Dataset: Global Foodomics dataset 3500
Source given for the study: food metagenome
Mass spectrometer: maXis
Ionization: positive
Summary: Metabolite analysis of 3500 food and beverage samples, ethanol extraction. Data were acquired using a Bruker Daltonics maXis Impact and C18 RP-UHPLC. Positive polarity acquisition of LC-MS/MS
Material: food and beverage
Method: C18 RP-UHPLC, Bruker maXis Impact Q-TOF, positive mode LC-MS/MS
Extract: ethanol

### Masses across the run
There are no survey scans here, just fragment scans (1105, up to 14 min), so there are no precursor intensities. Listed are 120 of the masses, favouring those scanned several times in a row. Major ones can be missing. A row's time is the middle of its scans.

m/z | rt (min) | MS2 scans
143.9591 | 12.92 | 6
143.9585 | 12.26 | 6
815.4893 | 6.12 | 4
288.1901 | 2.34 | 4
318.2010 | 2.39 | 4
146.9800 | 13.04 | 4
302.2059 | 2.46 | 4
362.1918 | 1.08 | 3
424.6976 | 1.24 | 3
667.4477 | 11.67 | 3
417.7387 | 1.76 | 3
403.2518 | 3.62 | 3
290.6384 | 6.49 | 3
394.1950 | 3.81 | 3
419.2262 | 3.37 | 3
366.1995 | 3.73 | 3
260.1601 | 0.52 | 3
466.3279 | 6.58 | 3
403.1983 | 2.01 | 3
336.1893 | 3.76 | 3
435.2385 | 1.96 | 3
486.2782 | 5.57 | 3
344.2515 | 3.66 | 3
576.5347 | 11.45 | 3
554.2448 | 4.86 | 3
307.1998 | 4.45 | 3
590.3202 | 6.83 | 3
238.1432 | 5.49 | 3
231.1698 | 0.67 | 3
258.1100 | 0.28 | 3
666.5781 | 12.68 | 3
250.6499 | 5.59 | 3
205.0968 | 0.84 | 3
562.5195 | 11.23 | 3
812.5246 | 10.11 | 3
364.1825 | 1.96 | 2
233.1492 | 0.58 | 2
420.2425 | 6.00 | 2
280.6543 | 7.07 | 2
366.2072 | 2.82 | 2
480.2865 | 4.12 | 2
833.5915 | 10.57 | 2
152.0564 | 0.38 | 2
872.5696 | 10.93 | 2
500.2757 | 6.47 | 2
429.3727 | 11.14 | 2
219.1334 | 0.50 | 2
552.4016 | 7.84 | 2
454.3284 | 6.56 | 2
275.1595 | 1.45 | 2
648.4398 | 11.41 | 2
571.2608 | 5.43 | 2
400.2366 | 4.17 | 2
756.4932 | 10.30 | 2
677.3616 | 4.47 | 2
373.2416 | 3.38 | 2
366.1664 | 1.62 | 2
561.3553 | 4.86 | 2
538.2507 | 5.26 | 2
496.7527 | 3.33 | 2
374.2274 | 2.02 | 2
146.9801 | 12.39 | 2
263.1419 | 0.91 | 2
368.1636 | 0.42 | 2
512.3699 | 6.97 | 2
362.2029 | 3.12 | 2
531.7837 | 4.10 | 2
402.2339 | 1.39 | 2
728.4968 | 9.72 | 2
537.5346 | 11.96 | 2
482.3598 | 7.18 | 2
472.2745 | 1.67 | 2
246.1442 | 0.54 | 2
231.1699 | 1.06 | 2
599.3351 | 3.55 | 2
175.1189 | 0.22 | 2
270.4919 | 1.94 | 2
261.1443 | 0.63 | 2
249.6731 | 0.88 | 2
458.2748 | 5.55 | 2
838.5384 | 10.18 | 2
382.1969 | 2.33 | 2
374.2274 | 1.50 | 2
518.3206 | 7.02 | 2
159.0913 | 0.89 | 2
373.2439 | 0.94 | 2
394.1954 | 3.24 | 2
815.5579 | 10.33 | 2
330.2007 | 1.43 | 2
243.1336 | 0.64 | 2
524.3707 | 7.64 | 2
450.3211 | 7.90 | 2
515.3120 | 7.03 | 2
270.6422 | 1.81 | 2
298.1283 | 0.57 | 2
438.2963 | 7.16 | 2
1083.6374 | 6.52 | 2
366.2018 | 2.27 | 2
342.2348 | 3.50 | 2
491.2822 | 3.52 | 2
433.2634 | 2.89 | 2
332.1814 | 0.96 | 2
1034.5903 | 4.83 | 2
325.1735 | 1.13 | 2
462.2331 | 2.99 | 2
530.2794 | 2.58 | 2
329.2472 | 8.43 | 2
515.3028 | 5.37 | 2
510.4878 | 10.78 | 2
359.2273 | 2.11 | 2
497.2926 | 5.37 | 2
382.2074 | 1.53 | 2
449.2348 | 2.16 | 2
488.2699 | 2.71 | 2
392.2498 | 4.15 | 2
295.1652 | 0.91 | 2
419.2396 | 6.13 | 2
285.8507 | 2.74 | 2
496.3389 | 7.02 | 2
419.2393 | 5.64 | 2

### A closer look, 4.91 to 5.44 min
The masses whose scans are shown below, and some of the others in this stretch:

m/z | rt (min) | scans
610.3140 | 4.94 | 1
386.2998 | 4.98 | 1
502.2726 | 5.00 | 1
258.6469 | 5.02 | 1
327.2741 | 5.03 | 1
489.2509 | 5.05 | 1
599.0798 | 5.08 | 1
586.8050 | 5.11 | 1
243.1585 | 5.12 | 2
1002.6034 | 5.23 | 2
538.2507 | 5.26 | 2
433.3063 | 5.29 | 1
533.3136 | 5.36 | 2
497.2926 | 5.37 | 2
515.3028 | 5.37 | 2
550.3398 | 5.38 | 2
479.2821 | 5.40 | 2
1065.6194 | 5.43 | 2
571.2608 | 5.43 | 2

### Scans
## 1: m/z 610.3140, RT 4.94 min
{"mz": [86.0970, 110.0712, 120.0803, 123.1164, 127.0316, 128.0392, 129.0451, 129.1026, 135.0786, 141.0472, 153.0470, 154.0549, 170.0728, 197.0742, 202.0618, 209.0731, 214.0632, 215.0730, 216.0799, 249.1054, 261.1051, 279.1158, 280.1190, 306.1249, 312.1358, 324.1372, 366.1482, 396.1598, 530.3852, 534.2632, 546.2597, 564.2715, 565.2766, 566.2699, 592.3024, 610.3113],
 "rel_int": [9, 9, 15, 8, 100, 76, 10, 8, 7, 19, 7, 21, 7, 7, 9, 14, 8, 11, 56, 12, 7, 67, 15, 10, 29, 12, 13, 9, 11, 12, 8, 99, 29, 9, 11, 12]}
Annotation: Neutral losses: H2O to 592.3024, C2H6O to 564.2715. By mass alone: 123.1164 C9H15+, 86.0970 C5H12N+. No confident formula. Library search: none.

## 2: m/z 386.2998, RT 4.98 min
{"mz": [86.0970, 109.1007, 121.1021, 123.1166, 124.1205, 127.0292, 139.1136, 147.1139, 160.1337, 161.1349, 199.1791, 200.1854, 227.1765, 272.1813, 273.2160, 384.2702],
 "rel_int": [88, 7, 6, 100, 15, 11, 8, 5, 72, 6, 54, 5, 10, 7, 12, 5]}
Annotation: C20H40N3O4+; most likely C20H39N3O4 as [M+H]+. No structure assigned. Class: Polypeptides.
Peaks: 273.2160 = C14H29N2O3+ | 199.1791 = C11H23N2O+ | 160.1337 = C8H18NO2+ | 123.1166 = C9H15+ | 109.1007 = C8H13+ | 86.0970 = C5H12N+

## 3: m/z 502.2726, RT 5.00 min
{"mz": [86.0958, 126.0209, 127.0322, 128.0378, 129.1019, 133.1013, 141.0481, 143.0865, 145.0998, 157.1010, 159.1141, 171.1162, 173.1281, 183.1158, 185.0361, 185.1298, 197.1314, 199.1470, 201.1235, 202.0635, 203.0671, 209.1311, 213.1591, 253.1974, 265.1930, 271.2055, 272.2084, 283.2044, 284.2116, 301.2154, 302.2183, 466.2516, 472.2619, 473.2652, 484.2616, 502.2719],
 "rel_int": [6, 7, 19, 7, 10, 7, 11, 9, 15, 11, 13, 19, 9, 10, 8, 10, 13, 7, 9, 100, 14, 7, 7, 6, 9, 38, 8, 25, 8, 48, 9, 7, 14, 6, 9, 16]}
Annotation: Neutral losses: CH2O to 472.2619. By mass alone: 173.1281 C8H17N2O2+, 171.1162 C13H15+, 157.1010 C12H13+, 133.1013 C10H13+, 86.0958 C5H12N+. No confident formula. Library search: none.

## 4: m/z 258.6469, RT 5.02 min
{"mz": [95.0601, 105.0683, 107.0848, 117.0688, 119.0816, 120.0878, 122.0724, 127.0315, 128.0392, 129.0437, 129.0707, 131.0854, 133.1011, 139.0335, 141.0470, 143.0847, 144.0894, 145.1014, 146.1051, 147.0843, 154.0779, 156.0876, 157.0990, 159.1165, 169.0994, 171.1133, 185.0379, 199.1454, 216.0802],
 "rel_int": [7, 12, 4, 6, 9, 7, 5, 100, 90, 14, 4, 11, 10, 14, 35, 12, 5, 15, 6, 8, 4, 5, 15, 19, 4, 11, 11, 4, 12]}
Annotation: No confident formula. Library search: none.

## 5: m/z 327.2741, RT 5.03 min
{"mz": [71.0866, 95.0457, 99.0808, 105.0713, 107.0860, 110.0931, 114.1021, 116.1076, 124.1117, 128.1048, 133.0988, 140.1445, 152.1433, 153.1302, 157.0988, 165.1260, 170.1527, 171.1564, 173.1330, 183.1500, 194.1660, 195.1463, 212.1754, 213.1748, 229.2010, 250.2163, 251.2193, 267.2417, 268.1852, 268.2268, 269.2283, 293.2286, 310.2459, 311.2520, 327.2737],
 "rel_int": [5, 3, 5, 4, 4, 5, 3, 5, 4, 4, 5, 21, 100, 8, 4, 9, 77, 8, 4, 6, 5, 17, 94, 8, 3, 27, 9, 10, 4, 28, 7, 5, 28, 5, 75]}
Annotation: C17H35N4O2+; most likely C17H34N4O2 as [M+H]+. No structure assigned.
Peaks: 327.2737 = C17H35N4O2+ precursor | 268.2268 = C16H30NO2+ (CH5N3 lost) | 267.2417 = C16H31N2O+ (CH4N2O lost) | 250.2163 = C16H28NO+ (CH7N3O lost) | 212.1754 = C11H22N3O+ | 170.1527 = C10H20NO+ | 152.1433 = C10H18N+ | 116.1076 = C6H14NO+ | 99.0808 = C6H11O+

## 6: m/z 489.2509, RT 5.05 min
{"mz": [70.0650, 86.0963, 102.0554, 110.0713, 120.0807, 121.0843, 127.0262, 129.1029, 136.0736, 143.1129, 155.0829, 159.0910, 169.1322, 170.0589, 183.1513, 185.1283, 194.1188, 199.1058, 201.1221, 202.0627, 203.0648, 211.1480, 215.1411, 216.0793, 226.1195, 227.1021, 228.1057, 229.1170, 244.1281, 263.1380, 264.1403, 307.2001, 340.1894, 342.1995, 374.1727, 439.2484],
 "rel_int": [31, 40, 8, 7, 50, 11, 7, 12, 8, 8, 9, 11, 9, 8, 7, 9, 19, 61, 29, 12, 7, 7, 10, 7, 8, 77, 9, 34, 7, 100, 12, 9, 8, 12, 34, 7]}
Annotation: By mass alone: 159.0910 C10H11N2+, 102.0554 C4H8NO2+, 86.0963 C5H12N+, 70.0650 C4H8N+. Possible markers: 86.0963 (leucine or isoleucine immonium), 70.0650 (proline immonium). No confident formula. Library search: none.

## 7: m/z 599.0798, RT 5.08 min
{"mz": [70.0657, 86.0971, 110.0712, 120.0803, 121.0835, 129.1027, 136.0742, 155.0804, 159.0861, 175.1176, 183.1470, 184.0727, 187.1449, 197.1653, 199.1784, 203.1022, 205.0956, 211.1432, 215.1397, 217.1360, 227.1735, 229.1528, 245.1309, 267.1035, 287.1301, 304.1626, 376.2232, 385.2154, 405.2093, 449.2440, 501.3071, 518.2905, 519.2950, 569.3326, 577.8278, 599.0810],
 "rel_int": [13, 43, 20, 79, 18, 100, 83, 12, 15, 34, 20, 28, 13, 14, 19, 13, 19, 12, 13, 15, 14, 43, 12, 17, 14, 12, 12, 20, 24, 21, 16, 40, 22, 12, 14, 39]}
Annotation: By mass alone: 70.0657 C4H8N+. No confident formula. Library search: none.

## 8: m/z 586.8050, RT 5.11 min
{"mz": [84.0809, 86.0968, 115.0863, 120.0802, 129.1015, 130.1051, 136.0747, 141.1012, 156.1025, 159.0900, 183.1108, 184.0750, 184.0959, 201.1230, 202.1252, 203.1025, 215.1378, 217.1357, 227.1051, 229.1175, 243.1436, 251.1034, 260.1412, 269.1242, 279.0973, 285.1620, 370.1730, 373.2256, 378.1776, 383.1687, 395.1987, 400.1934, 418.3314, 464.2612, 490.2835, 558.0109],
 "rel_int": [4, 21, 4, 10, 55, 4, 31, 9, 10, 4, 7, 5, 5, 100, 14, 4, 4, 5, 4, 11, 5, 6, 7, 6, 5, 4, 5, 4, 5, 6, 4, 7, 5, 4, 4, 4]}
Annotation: By mass alone: 86.0968 C5H12N+. No confident formula. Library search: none.

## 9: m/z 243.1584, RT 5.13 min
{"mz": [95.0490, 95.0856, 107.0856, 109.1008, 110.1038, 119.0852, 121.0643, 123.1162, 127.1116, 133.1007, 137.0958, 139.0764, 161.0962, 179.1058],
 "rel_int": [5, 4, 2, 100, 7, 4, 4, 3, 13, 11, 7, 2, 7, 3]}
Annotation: C13H23O4+; most likely C13H22O4 as [M+H]+. No structure assigned.
Peaks: 161.0962 = C11H13O+ | 137.0958 = C9H13O+ | 133.1007 = C10H13+ | 127.1116 = C8H15O+ | 121.0643 = C8H9O+ | 109.1008 = C8H13+ | 95.0856 = C7H11+ | 95.0490 = C6H7O+
Candidates for C13H22O4 [M+H]+, with the chance of each: CCOC(=O)CC12OC(CCC1C)C(C)(C)O2 0.05 | ethyl 3-methyl-2-(6-oxoheptyl)oxirane-2-carboxylate, CCOC(=O)C1(CCCCCC(C)=O)OC1C 0.03 | none of these 0.92

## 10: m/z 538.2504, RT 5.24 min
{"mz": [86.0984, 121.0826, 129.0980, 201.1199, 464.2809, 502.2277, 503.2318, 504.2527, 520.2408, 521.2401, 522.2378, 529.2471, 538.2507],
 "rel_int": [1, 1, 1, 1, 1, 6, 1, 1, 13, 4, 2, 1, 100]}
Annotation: Neutral losses: H2O to 520.2408, 2 H2O to 502.2277. No confident formula. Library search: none.

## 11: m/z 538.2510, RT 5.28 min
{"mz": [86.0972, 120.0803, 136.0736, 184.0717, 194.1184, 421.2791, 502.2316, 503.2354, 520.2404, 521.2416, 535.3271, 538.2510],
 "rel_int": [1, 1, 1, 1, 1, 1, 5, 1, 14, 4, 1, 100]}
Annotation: Neutral losses: H2O to 520.2404. Tentative formulas, best first: C24H41KN3O8+ 0.16. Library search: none.

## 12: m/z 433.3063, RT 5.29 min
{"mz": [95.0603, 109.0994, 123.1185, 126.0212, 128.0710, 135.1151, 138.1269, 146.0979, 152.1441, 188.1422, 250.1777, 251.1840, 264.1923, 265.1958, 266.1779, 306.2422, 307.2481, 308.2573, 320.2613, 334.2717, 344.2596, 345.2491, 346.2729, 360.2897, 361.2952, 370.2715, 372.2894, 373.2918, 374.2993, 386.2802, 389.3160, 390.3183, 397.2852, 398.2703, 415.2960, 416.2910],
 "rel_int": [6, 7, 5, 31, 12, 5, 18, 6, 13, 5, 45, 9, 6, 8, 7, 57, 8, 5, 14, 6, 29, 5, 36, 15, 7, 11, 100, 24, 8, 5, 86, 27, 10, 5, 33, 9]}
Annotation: Ion formula C25H41N2O4+; adduct and structure open.
Peaks: 415.2960 = C25H39N2O3+ (H2O lost) | 397.2852 = C25H37N2O2+ (2 H2O lost) | 389.3160 = C24H41N2O2+ (CO2 lost) | 372.2894 = C24H38NO2+ (CH3NO2 lost) | 370.2715 = C24H36NO2+ (CH5NO2 lost) | 360.2897 = C23H38NO2+ (C2H3NO2 lost) | 346.2729 = C22H36NO2+ (C3H5NO2 lost) | 334.2717 = C21H36NO2+ (C4H5NO2 lost) | 308.2573 = C19H34NO2+ | 306.2422 = C19H32NO2+ | 188.1422 = C13H18N+ | 138.1269 = C9H16N+ | 128.0710 = C6H10NO2+ | 95.0603 = C5H7N2+

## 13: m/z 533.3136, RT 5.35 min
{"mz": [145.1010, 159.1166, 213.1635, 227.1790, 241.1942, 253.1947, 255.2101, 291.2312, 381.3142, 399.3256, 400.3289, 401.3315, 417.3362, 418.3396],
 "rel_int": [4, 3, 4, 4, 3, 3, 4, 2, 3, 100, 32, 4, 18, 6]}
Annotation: Ion formula C27H49O8S+; adduct and structure open.

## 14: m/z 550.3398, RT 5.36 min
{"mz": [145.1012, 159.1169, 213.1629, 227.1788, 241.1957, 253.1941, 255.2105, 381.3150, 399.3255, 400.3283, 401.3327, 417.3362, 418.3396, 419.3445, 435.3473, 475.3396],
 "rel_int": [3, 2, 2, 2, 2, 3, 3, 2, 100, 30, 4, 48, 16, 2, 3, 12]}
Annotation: Ion formula C27H52NO8S+; adduct and structure open. Another ion of the same compound would help confirm this.

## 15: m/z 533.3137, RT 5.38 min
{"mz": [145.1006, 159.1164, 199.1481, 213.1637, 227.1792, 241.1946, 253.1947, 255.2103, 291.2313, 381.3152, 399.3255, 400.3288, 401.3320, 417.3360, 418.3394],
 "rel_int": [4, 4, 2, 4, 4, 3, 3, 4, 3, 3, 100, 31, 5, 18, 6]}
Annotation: Ion formula C27H49O8S+; adduct and structure open.

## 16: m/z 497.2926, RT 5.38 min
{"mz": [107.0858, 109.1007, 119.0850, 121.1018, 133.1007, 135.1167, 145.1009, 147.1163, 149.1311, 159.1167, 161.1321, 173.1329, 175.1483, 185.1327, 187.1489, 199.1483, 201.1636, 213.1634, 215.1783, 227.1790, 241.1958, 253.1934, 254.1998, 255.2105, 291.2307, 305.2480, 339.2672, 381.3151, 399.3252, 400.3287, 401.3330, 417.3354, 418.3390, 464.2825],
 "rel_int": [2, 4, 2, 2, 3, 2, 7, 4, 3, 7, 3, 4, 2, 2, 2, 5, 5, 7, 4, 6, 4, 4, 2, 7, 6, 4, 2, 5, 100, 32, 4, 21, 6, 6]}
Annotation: Ion formula C27H45O6S+; adduct and structure open. Class: Steroids and steroid derivatives.
Peaks: 417.3354 = C27H45O3+ (SO3 lost) | 399.3252 = C27H43O2+ (H2O4S lost) | 291.2307 = C19H31O2+ | 255.2105 = C19H27+ | 253.1934 = C19H25+ | 227.1790 = C17H23+ | 213.1634 = C16H21+ | 201.1636 = C15H21+ | 199.1483 = C15H19+ | 159.1167 = C12H15+ | 147.1163 = C11H15+ | 145.1009 = C11H13+

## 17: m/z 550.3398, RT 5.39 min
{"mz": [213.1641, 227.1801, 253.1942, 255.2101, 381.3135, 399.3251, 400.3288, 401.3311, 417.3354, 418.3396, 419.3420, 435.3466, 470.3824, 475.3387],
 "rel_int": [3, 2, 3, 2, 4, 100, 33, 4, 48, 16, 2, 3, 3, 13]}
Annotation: Ion formula C27H52NO8S+; adduct and structure open. Another ion of the same compound would help confirm this.

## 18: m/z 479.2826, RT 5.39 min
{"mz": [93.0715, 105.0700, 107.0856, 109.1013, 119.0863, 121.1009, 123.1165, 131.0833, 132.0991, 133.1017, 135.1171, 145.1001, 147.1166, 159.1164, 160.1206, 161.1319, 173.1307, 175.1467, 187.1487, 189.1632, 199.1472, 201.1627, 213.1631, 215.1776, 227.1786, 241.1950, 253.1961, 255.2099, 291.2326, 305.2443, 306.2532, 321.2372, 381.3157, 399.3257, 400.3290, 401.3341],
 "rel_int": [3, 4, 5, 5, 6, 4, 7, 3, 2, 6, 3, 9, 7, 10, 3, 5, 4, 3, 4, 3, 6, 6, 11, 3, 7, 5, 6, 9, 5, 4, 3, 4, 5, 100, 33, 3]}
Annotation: C27H43O5S+; most likely C27H46O7S as [M+H-2H2O]+. No structure assigned. Class: Steroids and steroid derivatives.
Peaks: 399.3257 = C27H43O2+ (SO3 lost) | 381.3157 = C27H41O+ (H2O4S lost) | 255.2099 = C19H27+ | 241.1950 = C18H25+ | 227.1786 = C17H23+ | 213.1631 = C16H21+ | 201.1627 = C15H21+ | 199.1472 = C15H19+ | 161.1319 = C12H17+ | 159.1164 = C12H15+ | 147.1166 = C11H15+ | 145.1001 = C11H13+ | 133.1017 = C10H13+ | 123.1165 = C9H15+ | 121.1009 = C9H13+ | 109.1013 = C8H13+ | 107.0856 = C8H11+

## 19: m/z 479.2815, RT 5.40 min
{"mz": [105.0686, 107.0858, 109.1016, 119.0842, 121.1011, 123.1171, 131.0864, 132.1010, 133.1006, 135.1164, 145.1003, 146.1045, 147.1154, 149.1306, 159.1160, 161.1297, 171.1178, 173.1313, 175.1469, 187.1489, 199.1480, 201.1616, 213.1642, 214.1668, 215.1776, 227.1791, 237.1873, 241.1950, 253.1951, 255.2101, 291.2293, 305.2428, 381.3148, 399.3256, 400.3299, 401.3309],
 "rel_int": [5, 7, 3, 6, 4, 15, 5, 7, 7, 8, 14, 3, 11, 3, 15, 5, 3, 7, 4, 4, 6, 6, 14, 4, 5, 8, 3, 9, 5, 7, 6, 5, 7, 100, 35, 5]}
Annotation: C27H43O5S+; most likely C27H46O7S as [M+H-2H2O]+. No structure assigned. Class: Steroids and steroid derivatives.
Peaks: 399.3256 = C27H43O2+ (SO3 lost) | 381.3148 = C27H41O+ (H2O4S lost) | 255.2101 = C19H27+ | 253.1951 = C19H25+ | 241.1950 = C18H25+ | 227.1791 = C17H23+ | 213.1642 = C16H21+ | 199.1480 = C15H19+ | 175.1469 = C13H19+ | 173.1313 = C13H17+ | 159.1160 = C12H15+ | 147.1154 = C11H15+ | 145.1003 = C11H13+ | 135.1164 = C10H15+ | 133.1006 = C10H13+ | 123.1171 = C9H15+ | 121.1011 = C9H13+ | 107.0858 = C8H11+ | 105.0686 = C8H9+

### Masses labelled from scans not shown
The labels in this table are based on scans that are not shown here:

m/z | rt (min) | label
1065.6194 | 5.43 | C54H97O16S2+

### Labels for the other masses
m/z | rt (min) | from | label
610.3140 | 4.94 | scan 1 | unknown
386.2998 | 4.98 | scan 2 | probably C20H39N3O4 [M+H]+
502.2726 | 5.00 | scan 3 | unknown
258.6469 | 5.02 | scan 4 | unknown
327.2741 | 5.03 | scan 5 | probably C17H34N4O2 [M+H]+
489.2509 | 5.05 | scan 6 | unknown
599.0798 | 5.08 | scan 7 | unknown
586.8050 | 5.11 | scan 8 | unknown
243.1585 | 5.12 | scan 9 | probably C13H22O4 [M+H]+
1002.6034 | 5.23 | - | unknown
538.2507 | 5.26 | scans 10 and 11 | unknown
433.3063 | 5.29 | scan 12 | C25H41N2O4+
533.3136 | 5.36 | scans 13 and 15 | probably C27H49O8S+
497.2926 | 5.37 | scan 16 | C27H45O6S+
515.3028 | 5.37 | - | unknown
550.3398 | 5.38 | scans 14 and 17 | probably C27H52NO8S+
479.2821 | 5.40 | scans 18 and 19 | probably C27H46O7S [M+H-2H2O]+
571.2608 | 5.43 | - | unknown